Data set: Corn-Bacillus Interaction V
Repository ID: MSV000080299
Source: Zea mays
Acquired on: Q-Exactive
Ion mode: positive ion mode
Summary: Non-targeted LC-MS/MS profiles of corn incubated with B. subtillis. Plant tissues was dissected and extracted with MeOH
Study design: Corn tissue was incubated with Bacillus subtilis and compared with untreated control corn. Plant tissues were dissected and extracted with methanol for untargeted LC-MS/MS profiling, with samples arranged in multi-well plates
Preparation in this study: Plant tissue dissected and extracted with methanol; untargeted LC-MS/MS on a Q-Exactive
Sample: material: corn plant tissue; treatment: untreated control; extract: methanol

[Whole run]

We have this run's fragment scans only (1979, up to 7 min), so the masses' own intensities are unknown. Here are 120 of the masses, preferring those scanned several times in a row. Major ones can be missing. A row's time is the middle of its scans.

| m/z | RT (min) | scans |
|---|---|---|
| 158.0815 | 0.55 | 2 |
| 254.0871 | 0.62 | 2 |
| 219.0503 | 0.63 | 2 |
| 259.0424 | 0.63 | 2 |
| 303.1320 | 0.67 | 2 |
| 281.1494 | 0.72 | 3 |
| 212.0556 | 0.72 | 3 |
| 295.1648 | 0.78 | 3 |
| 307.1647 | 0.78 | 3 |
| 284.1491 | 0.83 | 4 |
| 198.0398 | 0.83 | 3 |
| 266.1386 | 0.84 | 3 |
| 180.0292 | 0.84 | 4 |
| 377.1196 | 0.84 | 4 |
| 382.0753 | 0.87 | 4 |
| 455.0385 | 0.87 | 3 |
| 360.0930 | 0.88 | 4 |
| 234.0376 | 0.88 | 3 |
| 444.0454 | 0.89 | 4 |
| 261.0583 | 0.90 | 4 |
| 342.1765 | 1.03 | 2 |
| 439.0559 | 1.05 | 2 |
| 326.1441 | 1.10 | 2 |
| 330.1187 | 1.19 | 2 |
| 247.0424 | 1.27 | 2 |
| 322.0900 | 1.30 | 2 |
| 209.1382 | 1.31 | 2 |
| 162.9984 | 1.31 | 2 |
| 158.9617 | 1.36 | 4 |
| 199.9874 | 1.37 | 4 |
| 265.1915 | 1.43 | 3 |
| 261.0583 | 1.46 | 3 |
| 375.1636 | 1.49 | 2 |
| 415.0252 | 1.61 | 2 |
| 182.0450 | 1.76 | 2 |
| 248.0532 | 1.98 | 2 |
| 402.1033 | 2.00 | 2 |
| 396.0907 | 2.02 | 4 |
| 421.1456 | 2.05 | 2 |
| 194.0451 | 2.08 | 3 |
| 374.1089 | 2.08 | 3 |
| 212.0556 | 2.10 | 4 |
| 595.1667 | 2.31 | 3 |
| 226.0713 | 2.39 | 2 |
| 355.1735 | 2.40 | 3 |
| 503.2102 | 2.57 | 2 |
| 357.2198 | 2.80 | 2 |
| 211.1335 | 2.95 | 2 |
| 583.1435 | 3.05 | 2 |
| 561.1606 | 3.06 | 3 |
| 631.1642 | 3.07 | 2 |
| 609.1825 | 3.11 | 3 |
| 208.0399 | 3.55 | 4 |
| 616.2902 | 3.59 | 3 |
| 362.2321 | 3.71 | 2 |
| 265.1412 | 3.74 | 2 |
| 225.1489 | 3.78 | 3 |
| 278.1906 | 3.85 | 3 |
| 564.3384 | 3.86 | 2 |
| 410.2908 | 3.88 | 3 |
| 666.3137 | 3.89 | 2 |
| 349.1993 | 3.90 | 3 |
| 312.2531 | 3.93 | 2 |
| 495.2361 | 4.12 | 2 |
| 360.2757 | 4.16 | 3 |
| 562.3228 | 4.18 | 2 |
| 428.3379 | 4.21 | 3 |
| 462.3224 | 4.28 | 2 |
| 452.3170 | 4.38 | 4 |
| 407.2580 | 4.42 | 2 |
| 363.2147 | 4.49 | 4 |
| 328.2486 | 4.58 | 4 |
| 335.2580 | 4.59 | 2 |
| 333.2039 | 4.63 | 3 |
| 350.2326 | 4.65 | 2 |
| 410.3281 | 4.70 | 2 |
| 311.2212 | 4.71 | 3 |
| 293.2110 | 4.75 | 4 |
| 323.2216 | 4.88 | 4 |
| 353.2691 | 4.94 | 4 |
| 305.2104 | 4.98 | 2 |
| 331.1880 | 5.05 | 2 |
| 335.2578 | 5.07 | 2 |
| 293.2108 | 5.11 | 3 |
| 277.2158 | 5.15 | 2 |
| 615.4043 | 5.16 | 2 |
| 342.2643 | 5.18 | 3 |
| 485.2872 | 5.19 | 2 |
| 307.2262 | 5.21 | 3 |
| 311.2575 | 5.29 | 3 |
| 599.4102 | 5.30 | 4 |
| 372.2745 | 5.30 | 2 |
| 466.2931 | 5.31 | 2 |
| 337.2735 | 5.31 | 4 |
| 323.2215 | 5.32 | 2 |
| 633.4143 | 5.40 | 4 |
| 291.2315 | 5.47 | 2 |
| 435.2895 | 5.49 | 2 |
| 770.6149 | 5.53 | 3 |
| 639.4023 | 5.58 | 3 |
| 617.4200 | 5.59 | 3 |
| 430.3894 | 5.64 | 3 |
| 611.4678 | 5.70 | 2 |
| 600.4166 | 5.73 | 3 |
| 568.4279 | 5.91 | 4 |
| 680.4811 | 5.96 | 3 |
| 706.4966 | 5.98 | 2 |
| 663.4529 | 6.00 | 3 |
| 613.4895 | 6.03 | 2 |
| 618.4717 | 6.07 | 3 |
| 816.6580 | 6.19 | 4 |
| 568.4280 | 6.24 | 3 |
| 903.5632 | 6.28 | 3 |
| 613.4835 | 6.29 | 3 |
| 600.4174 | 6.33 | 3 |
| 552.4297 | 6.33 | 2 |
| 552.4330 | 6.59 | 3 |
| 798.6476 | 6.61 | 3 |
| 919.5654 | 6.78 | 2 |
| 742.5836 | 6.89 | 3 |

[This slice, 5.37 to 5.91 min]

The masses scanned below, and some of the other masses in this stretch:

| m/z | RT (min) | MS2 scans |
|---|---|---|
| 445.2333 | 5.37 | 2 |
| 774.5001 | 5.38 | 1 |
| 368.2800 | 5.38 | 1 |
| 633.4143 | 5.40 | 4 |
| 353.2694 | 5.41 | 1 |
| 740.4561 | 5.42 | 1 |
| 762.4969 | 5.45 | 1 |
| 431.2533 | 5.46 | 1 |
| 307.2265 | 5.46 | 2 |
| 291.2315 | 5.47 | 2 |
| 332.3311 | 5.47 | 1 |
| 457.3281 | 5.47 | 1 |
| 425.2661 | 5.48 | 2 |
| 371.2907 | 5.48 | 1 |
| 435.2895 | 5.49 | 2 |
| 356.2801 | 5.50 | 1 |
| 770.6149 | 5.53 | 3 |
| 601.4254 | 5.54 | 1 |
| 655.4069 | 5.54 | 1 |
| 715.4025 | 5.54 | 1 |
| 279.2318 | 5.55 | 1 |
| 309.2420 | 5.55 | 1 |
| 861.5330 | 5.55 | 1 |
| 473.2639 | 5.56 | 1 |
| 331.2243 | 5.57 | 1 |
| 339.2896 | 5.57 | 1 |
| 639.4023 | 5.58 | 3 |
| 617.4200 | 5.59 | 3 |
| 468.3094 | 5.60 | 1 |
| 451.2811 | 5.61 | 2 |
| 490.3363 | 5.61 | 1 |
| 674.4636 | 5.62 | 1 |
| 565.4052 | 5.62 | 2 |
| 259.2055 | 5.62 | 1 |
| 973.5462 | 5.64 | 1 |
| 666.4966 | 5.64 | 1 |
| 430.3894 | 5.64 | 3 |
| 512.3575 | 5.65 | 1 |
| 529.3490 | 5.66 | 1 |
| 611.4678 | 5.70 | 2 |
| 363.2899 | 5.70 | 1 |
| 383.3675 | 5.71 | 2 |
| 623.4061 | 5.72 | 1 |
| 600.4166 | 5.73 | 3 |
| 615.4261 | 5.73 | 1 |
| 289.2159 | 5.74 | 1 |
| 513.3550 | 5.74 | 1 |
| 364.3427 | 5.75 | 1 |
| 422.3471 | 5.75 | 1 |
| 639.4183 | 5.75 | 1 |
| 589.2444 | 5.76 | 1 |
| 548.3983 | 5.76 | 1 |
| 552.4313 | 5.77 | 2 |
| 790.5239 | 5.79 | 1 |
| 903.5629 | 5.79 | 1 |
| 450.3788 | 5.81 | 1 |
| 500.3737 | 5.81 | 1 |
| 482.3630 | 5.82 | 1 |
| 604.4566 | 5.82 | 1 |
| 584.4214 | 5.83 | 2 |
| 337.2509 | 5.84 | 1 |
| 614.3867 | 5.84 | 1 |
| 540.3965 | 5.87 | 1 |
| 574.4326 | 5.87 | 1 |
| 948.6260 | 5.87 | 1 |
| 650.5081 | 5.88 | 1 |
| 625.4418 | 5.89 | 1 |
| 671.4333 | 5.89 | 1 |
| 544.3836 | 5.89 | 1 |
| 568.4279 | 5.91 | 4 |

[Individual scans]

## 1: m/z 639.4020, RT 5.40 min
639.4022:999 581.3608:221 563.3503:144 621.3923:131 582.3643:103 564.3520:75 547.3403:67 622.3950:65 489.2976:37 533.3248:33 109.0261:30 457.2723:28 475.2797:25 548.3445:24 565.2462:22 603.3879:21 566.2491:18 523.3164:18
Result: Likely formula C40H56O5 ([M+Na]+, ion C40H56NaO5+).
Assigned peaks: 639.4022 C40H56NaO5+ (precursor) | 621.3923 C40H54NaO4+ (loss of H2O) | 523.3164 C34H44NaO3+ | 475.2797 C29H40NaO4+ | 109.0261 C4H6NaO2+

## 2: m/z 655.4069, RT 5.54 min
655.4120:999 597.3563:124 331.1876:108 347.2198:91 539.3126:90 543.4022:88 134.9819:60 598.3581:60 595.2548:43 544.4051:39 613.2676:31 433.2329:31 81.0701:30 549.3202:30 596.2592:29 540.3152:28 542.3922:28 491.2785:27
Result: By mass alone: 81.0701 C6H9+.

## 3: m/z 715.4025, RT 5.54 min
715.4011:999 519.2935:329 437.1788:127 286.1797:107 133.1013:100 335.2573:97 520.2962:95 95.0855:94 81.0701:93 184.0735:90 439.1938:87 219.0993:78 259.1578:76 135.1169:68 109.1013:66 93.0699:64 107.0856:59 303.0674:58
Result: Ion formula probably C38H60NaO11+.
Assigned peaks: 715.4011 C38H60NaO11+ (precursor) | 439.1938 C20H32NaO9+ | 303.0674 C10H16NaO9+ | 219.0993 C11H16NaO3+ | 135.1169 C10H15+ | 133.1013 C10H13+ | 109.1013 C8H13+ | 107.0856 C8H11+ | 95.0855 C7H11+ | 93.0699 C7H9+ | 81.0701 C6H9+

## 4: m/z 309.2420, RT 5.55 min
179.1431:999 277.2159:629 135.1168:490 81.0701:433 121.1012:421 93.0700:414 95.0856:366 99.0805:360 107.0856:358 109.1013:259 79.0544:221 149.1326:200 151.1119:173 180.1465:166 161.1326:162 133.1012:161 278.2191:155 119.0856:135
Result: A weak lead: FA 18:3;O methyl ester, C19H32O3, [M+H]+.
Assigned peaks: 277.2159 C18H29O2+ (loss of CH4O) | 179.1431 C12H19O+ | 161.1326 C12H17+ | 151.1119 C10H15O+ | 149.1326 C11H17+ | 135.1168 C10H15+ | 133.1012 C10H13+ | 119.0856 C9H11+ | 109.1013 C8H13+ | 107.0856 C8H11+ | 99.0805 C6H11O+ | 95.0856 C7H11+ | 93.0700 C7H9+ | 81.0701 C6H9+ | 79.0544 C6H7+

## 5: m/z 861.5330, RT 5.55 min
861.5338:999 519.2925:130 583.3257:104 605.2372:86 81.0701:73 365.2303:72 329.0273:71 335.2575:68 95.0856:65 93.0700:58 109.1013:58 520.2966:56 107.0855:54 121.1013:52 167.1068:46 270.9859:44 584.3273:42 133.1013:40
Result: Likely formula C46H78O13 ([M+Na]+, ion C46H78NaO13+). A better scan would help confirm this.
Assigned peaks: 861.5338 C46H78NaO13+ (precursor) | 583.3257 C32H48NaO8+ | 519.2925 C27H44NaO8+ | 167.1068 C10H15O2+ | 133.1013 C10H13+ | 109.1013 C8H13+ | 107.0855 C8H11+ | 95.0856 C7H11+ | 93.0700 C7H9+ | 81.0701 C6H9+

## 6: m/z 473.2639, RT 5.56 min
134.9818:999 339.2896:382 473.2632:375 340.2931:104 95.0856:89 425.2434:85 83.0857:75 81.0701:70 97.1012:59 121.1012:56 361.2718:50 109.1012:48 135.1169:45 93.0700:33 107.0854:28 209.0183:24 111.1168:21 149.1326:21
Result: Tentatively CCCCCCCCC=CCCCCCCCC(=O)OCC(O)COP(=O)(O)OC or a related isomer (C22H43O7P, [M+Na]+).
Assigned peaks: 473.2632 C22H43NaO7P+ (precursor) | 425.2434 C21H39NaO5P+ (loss of CH4O2) | 361.2718 C21H38NaO3+ | 339.2896 C21H39O3+ | 135.1169 C10H15+ | 134.9818 CH5NaO4P+ | 109.1012 C8H13+ | 97.1012 C7H13+ | 95.0856 C7H11+ | 83.0857 C6H11+ | 81.0701 C6H9+
Possible structures for C22H43O7P [M+Na]+ (probability): CCCCCCCCC=CCCCCCCCC(=O)OCC(O)COP(=O)(O)OC, p=36% | CCCCCCCCC=CCCCCCCCC(=O)OC(CO)COP(=O)(O)OC, p=16% | none of these, p=48%

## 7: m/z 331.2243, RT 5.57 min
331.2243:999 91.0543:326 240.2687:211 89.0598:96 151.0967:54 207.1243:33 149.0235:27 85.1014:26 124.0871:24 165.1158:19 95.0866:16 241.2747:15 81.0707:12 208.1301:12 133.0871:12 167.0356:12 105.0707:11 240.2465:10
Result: Elutes with scan 4, and the two masses fit one molecule, C19H32O3, as [M+H]+ there and [M+Na]+ here. A weak lead: FA 18:3;O methyl ester, C19H32O3, [M+Na]+. Another ion of the same compound would help confirm this.
Assigned peaks: 331.2243 C19H32NaO3+ (precursor) | 95.0866 C7H11+ | 91.0543 C7H7+ | 85.1014 C6H13+

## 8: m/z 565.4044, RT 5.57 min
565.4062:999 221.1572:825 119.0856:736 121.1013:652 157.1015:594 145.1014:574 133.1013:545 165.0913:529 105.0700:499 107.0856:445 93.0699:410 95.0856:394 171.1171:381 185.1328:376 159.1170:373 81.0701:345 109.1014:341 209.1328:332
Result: Ion formula C40H53O2+; adduct and structure open. Likely class: Prenol lipids.
Assigned peaks: 565.4062 C40H53O2+ (precursor) | 209.1328 C16H17+ | 185.1328 C14H17+ | 171.1171 C13H15+ | 165.0913 C10H13O2+ | 159.1170 C12H15+ | 157.1015 C12H13+ | 145.1014 C11H13+ | 133.1013 C10H13+ | 119.0856 C9H11+ | 109.1014 C8H13+ | 107.0856 C8H11+ | 105.0700 C8H9+ | 95.0856 C7H11+ | 93.0699 C7H9+ | 81.0701 C6H9+
Possible structures for C40H52O2 [M+H]+ (probability): Alloxanthin, CC(C#CC1=C(C)CC(O)CC1(C)C)=CC=CC(C)=CC=CC=C(C)C=CC=C(C)C#CC1=C(C)CC(O)CC1(C)C, p=7% | CC(C#CC1=C(C)C=CCC1(C)C)=CC=CC(C)=CC=CC=C(C)C=CC=C(C)C=CC12OC(CC1(C)C)CC2(C)O (in silico), p=3% | none of these, p=90%

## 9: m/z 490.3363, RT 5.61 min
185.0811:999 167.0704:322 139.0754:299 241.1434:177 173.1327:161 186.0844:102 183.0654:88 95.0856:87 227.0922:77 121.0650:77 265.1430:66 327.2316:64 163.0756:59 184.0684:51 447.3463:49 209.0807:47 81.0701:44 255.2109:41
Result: Likely formula C25H44O8 ([M+NH4]+, ion C25H48NO8+).
Assigned peaks: 327.2316 C22H31O2+ | 265.1430 C15H21O4+ | 255.2109 C19H27+ | 241.1434 C13H21O4+ | 227.0922 C11H15O5+ | 209.0807 C11H13O4+ | 185.0811 C9H13O4+ | 183.0654 C9H11O4+ | 173.1327 C13H17+ | 167.0704 C9H11O3+ | 163.0756 C10H11O2+ | 139.0754 C8H11O2+ | 121.0650 C8H9O+ | 95.0856 C7H11+ | 81.0701 C6H9+

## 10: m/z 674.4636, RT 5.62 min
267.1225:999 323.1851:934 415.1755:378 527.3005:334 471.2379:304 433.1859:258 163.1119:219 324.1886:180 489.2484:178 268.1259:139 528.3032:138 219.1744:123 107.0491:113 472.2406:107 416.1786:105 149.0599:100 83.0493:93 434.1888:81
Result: [M+NH4]+ of C39H60O8, probably CC(C)(C)c1cc(CCC(=O)OCC(CO)(CO)COC(=O)CCc2cc(C(C)(C)C)c(O)c(C(C)(C)C)c2)cc(C(C)(C)C)c1O.
Assigned peaks: 489.2484 C27H37O8+ | 433.1859 C23H29O8+ | 323.1851 C18H27O5+ | 267.1225 C14H19O5+ | 219.1744 C15H23O+ (piece *Cc1cc(C(C)(C)C)c(O)c(C(C)(C)C)c1) | 163.1119 C11H15O+ | 149.0599 C9H9O2+ | 107.0491 C7H7O+ hydroxybenzyl | 83.0493 C5H7O+
Possible structures for C39H60O8 [M+NH4]+ (probability): CC(C)(C)c1cc(CCC(=O)OCC(CO)(CO)COC(=O)CCc2cc(C(C)(C)C)c(O)c(C(C)(C)C)c2)cc(C(C)(C)C)c1O, p=76% | none of these, p=24%

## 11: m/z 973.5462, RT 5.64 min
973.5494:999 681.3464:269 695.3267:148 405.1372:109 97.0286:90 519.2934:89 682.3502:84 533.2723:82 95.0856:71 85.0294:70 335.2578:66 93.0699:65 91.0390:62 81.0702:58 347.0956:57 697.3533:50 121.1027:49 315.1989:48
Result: By mass alone: 95.0856 C7H11+, 93.0699 C7H9+, 91.0390 C3H7O3+, 85.0294 C4H5O2+, 81.0702 C6H9+.

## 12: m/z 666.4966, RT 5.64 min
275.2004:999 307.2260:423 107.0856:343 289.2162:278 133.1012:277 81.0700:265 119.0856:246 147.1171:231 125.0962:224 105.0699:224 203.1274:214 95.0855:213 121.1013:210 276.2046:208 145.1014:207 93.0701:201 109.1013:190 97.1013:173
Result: By mass alone: 147.1171 C11H15+, 145.1014 C11H13+, 133.1012 C10H13+, 119.0856 C9H11+, 109.1013 C8H13+, 107.0856 C8H11+, 105.0699 C8H9+, 97.1013 C7H13+, 95.0855 C7H11+, 93.0701 C7H9+, 81.0700 C6H9+. Formula candidates: C38H68NO8+ 0.46.

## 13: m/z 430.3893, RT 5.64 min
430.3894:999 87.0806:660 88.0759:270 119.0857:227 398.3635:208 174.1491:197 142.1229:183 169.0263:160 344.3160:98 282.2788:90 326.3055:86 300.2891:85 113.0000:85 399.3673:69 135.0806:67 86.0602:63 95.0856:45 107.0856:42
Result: Ion formula probably C25H52NO4+.
Assigned peaks: 430.3894 C25H52NO4+ (precursor) | 398.3635 C24H48NO3+ (loss of CH4O) | 344.3160 C20H42NO3+ (loss of C5H10O) | 326.3055 C20H40NO2+ | 300.2891 C18H38NO2+ | 282.2788 C18H36NO+ | 174.1491 C9H20NO2+ | 142.1229 C8H16NO+ | 135.0806 C9H11O+ | 119.0857 C9H11+ | 107.0856 C8H11+ | 95.0856 C7H11+ | 88.0759 C4H10NO+ | 87.0806 C5H11O+ | 86.0602 C4H8NO+

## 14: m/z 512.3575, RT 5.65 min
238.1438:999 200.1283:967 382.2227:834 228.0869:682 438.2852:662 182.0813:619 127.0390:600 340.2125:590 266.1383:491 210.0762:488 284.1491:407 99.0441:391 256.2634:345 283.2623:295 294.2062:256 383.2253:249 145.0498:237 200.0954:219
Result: Ion formula probably C28H50NO7+.
Assigned peaks: 438.2852 C24H40NO6+ (loss of C4H10O) | 382.2227 C20H32NO6+ | 340.2125 C18H30NO5+ | 294.2062 C17H28NO3+ | 284.1491 C14H22NO5+ | 283.2623 C18H35O2+ | 266.1383 C14H20NO4+ | 256.2634 C16H34NO+ | 238.1438 C13H20NO3+ | 228.0869 C10H14NO5+ | 210.0762 C10H12NO4+ | 200.1283 C10H18NO3+ | 182.0813 C9H12NO3+ | 145.0498 C6H9O4+ | 127.0390 C6H7O3+ | 99.0441 C5H7O2+

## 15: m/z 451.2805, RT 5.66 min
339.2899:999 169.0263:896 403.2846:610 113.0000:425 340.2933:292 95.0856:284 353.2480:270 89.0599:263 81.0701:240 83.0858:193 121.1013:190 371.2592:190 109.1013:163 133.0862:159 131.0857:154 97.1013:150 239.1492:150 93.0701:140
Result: Appears at about the same time as scan 6, and together they fit one molecule, C22H43O7P, as [M+Na]+ there and [M+H]+ here. So this ion is probably C22H44O7P+.
Assigned peaks: 339.2899 C21H39O3+ | 169.0263 C4H10O5P+ | 133.0862 C6H13O3+ | 131.0857 C10H11+ | 113.0000 CH6O4P+ | 109.1013 C8H13+ | 97.1013 C7H13+ | 95.0856 C7H11+ | 93.0701 C7H9+ | 89.0599 C4H9O2+ | 83.0858 C6H11+ | 81.0701 C6H9+
Possible structures for C22H43O7P [M+H]+ (probability): CCCCCCCCC=CCCCCCCCC(=O)OCC(O)COP(=O)(O)OC, p=44% | CCCCCCCCC=CCCCCCCCC(=O)OC(CO)COP(=O)(O)OC, p=6% | none of these, p=50%

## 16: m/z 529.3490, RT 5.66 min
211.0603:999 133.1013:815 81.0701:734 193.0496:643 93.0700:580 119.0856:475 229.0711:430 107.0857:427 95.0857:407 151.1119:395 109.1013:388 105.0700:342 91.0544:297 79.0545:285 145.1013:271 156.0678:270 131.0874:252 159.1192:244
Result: By mass alone: 145.1013 C11H13+, 133.1013 C10H13+, 119.0856 C9H11+, 109.1013 C8H13+, 107.0857 C8H11+, 105.0700 C8H9+, 95.0857 C7H11+, 93.0700 C7H9+, 91.0544 C7H7+, 81.0701 C6H9+, 79.0545 C6H7+.

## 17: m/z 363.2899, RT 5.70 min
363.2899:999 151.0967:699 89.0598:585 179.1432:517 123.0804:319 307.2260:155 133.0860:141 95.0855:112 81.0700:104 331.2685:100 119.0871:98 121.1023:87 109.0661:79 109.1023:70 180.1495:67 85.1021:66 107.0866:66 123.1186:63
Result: Ion formula C23H39O3+; adduct and structure open.
Assigned peaks: 363.2899 C23H39O3+ (precursor) | 307.2260 C19H31O3+ (loss of C4H8) | 179.1432 C12H19O+ | 123.0804 C8H11O+ | 107.0866 C8H11+ | 95.0855 C7H11+ | 85.1021 C6H13+ | 81.0700 C6H9+
Possible structures for C23H38O3 [M+H]+ (probability): methyl 11-(3,4-dimethyl-5-pentylfuran-2-yl)undec-10-enoate, CCCCCc1oc(C=CCCCCCCCCC(=O)OC)c(C)c1C, p=19% | none of these, p=81%

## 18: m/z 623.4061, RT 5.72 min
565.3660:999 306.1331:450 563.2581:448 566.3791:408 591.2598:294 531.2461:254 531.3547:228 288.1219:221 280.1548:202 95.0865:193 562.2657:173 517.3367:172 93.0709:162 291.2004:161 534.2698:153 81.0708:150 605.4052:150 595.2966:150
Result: Ion formula probably C37H55N2O6+.

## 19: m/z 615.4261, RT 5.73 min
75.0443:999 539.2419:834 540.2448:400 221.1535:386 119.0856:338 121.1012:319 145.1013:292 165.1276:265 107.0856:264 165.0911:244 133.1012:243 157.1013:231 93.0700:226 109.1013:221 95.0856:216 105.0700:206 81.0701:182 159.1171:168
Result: Ion formula probably C37H59O7+.
Assigned peaks: 221.1535 C14H21O2+ | 165.1276 C11H17O+ | 165.0911 C10H13O2+ | 159.1171 C12H15+ | 157.1013 C12H13+ | 145.1013 C11H13+ | 133.1012 C10H13+ | 119.0856 C9H11+ | 109.1013 C8H13+ | 107.0856 C8H11+ | 105.0700 C8H9+ | 95.0856 C7H11+ | 93.0700 C7H9+ | 81.0701 C6H9+ | 75.0443 C3H7O2+

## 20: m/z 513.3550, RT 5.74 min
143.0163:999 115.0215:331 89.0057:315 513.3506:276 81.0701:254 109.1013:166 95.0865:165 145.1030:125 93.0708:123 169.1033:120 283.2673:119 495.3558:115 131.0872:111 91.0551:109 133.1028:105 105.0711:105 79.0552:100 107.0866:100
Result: Ion formula probably C32H49O5+. A better scan would help confirm this. Some main peaks are unassigned, so the spectrum may be mixed.

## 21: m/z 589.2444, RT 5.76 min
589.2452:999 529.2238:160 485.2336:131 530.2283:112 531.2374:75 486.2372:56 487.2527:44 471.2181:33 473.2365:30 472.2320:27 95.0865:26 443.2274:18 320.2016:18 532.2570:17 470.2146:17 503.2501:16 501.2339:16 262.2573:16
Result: Neutral losses: C2H4O2 to 529.2238. By mass alone: 95.0865 C7H11+.

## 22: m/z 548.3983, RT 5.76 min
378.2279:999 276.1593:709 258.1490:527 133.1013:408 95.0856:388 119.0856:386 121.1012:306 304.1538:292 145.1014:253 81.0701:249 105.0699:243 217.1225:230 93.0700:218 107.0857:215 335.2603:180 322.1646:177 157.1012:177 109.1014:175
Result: Ion formula C32H54NO6+; adduct and structure open. A better scan would help confirm this.
Assigned peaks: 378.2279 C21H32NO5+ | 335.2603 C21H35O3+ | 322.1646 C17H24NO5+ | 304.1538 C17H22NO4+ | 276.1593 C16H22NO3+ | 258.1490 C16H20NO2+ | 217.1225 C14H17O2+ | 157.1012 C12H13+ | 145.1014 C11H13+ | 133.1013 C10H13+ | 119.0856 C9H11+ | 109.1014 C8H13+ | 107.0857 C8H11+ | 105.0699 C8H9+ | 95.0856 C7H11+ | 93.0700 C7H9+ | 81.0701 C6H9+

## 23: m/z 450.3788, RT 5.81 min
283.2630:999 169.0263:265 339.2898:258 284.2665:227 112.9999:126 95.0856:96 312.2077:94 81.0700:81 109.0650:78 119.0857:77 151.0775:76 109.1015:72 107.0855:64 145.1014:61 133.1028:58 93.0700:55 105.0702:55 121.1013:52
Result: Ion formula probably C24H52NO6+. Some main peaks are unassigned, so the spectrum may be mixed.

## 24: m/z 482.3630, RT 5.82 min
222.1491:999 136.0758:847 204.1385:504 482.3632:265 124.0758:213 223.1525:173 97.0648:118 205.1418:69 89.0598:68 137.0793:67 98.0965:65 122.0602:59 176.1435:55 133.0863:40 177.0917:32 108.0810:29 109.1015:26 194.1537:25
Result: Ion formula probably C31H48NO3+. Another ion of the same compound would help confirm this.
Assigned peaks: 482.3632 C31H48NO3+ (precursor) | 222.1491 C13H20NO2+ | 204.1385 C13H18NO+ | 176.1435 C12H18N+ | 136.0758 C8H10NO+ | 124.0758 C7H10NO+ | 122.0602 C7H8NO+ | 98.0965 C6H12N+ | 97.0648 C6H9O+

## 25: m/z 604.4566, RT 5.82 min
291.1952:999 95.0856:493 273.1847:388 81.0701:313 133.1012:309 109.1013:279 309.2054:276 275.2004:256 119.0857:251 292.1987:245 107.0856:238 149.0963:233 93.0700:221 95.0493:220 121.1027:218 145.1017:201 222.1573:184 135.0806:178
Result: By mass alone: 145.1017 C11H13+, 133.1012 C10H13+, 119.0857 C9H11+, 109.1013 C8H13+, 107.0856 C8H11+, 95.0856 C7H11+, 93.0700 C7H9+, 81.0701 C6H9+.

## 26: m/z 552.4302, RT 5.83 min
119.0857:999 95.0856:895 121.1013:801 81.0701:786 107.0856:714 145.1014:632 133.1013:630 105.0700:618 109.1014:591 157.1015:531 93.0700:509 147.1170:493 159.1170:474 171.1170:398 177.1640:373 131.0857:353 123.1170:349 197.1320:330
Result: By mass alone: 171.1170 C13H15+, 159.1170 C12H15+, 157.1015 C12H13+, 147.1170 C11H15+, 145.1014 C11H13+, 133.1013 C10H13+, 131.0857 C10H11+, 123.1170 C9H15+, 119.0857 C9H11+, 109.1014 C8H13+, 107.0856 C8H11+, 105.0700 C8H9+, 95.0856 C7H11+, 93.0700 C7H9+, 81.0701 C6H9+.

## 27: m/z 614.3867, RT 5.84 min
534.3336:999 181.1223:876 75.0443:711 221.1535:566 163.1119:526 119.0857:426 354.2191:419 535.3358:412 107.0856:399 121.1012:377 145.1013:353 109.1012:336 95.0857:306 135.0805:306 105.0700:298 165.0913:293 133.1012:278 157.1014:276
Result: By mass alone: 157.1014 C12H13+, 145.1013 C11H13+, 133.1012 C10H13+, 119.0857 C9H11+, 109.1012 C8H13+, 107.0856 C8H11+, 105.0700 C8H9+, 95.0857 C7H11+, 75.0443 C3H7O2+. Formula candidates: C39H52NO5+ 0.09.

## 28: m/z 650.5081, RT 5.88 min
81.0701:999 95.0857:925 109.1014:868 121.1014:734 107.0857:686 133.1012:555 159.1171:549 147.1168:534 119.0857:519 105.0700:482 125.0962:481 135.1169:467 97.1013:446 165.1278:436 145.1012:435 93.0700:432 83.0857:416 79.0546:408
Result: By mass alone: 165.1278 C11H17O+, 159.1171 C12H15+, 147.1168 C11H15+, 145.1012 C11H13+, 135.1169 C10H15+, 133.1012 C10H13+, 119.0857 C9H11+, 109.1014 C8H13+, 107.0857 C8H11+, 105.0700 C8H9+, 97.1013 C7H13+, 95.0857 C7H11+, 93.0700 C7H9+, 83.0857 C6H11+, 81.0701 C6H9+, 79.0546 C6H7+.

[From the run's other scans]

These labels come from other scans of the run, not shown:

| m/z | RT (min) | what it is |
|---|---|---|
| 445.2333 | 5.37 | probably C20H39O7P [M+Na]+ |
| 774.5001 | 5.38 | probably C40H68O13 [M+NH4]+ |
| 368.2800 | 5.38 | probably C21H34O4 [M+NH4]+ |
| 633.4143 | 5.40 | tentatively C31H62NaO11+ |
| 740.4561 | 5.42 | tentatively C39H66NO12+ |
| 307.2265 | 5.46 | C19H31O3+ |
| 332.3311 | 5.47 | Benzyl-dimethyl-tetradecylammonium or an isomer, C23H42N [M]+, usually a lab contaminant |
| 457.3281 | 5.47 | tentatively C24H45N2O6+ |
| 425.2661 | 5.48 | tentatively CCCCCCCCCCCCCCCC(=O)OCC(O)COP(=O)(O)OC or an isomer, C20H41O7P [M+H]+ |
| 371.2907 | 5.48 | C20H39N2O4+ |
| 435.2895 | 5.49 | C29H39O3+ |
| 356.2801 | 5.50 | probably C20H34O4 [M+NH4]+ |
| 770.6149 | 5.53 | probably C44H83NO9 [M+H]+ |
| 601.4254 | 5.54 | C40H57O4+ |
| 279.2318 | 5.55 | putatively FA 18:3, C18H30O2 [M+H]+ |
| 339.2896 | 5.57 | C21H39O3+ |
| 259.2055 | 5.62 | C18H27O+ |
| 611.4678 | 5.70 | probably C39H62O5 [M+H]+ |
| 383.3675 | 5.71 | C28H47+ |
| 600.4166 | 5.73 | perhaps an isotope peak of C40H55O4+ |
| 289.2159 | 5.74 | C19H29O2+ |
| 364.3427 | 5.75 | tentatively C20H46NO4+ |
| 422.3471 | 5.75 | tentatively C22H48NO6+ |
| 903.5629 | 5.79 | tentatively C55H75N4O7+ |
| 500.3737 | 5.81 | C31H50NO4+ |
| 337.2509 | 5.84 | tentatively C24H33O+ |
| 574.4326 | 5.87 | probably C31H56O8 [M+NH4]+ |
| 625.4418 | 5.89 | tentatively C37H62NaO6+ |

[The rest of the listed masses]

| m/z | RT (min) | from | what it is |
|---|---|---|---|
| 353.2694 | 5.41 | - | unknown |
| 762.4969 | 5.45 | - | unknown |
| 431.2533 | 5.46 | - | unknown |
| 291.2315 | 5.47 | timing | probably [M+H-H2O]+ of the molecule that gives 309.2420 (tentatively FA 18:3;O methyl ester) |
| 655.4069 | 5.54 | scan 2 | unknown |
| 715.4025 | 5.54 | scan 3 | tentatively C38H60NaO11+ |
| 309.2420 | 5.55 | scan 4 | tentatively FA 18:3;O methyl ester, C19H32O3 [M+H]+ |
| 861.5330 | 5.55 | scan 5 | probably C46H78O13 [M+Na]+ |
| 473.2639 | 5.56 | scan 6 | tentatively CCCCCCCCC=CCCCCCCCC(=O)OCC(O)COP(=O)(O)OC or an isomer, C22H43O7P [M+Na]+ |
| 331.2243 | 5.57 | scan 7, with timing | probably [M+Na]+ of the molecule that gives 309.2420 (tentatively FA 18:3;O methyl ester) |
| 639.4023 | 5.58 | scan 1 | probably C40H56O5 [M+Na]+ |
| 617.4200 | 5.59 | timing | probably [M+H]+ of the molecule that gives 639.4023 (C40H56O5) |
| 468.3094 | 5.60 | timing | probably [M+NH4]+ of the molecule that gives 473.2639 (tentatively CCCCCCCCC=CCCCCCCCC(=O)OCC(O)COP(=O)(O)OC or an isomer) |
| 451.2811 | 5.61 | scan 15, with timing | probably [M+H]+ of the molecule that gives 473.2639 (tentatively CCCCCCCCC=CCCCCCCCC(=O)OCC(O)COP(=O)(O)OC or an isomer) |
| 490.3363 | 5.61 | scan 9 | probably C25H44O8 [M+NH4]+ |
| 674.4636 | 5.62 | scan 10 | likely CC(C)(C)c1cc(CCC(=O)OCC(CO)(CO)COC(=O)CCc2cc(C(C)(C)C)c(O)c(C(C)(C)C)c2)cc(C(C)(C)C)c1O, C39H60O8 [M+NH4]+, usually a lab contaminant |
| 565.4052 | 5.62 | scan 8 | C40H53O2+ |
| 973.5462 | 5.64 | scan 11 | unknown |
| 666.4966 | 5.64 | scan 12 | unknown |
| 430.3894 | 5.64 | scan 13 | tentatively C25H52NO4+ |
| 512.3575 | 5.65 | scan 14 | tentatively C28H50NO7+ |
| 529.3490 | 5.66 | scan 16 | unknown |
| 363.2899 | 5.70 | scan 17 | C23H39O3+ |
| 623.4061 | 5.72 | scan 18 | tentatively C37H55N2O6+ |
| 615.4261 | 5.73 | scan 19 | tentatively C37H59O7+ |
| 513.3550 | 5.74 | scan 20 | tentatively C32H49O5+ (the spectrum may be mixed) |
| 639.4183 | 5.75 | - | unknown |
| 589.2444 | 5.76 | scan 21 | unknown |
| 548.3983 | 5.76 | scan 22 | probably C32H54NO6+ |
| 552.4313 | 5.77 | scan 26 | unknown |
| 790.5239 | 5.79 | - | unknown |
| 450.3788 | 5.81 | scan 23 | tentatively C24H52NO6+ (the spectrum may be mixed) |
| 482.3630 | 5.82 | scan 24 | tentatively C31H48NO3+ |
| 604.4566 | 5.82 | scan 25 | unknown |
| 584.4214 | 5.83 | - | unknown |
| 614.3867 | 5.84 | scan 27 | unknown |
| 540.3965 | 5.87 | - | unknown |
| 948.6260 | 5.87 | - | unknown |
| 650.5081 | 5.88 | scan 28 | unknown |
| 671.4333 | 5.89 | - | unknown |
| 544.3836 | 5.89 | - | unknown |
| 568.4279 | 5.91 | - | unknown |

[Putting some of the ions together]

- At 5.55 min, 3 masses probably come from one molecule, tentatively FA 18:3;O methyl ester (C19H32O3): 309.2420 [M+H]+, 331.2243 [M+Na]+ and 291.2315 [M+H-H2O]+.
- At 5.56 min, 3 masses probably come from one molecule, tentatively CCCCCCCCC=CCCCCCCCC(=O)OCC(O)COP(=O)(O)OC or an isomer (C22H43O7P): 473.2639 [M+Na]+, 451.2811 [M+H]+ and 468.3094 [M+NH4]+.
- At 5.58 min, 2 masses probably come from one molecule, C40H56O5: 639.4023 [M+Na]+ and 617.4200 [M+H]+.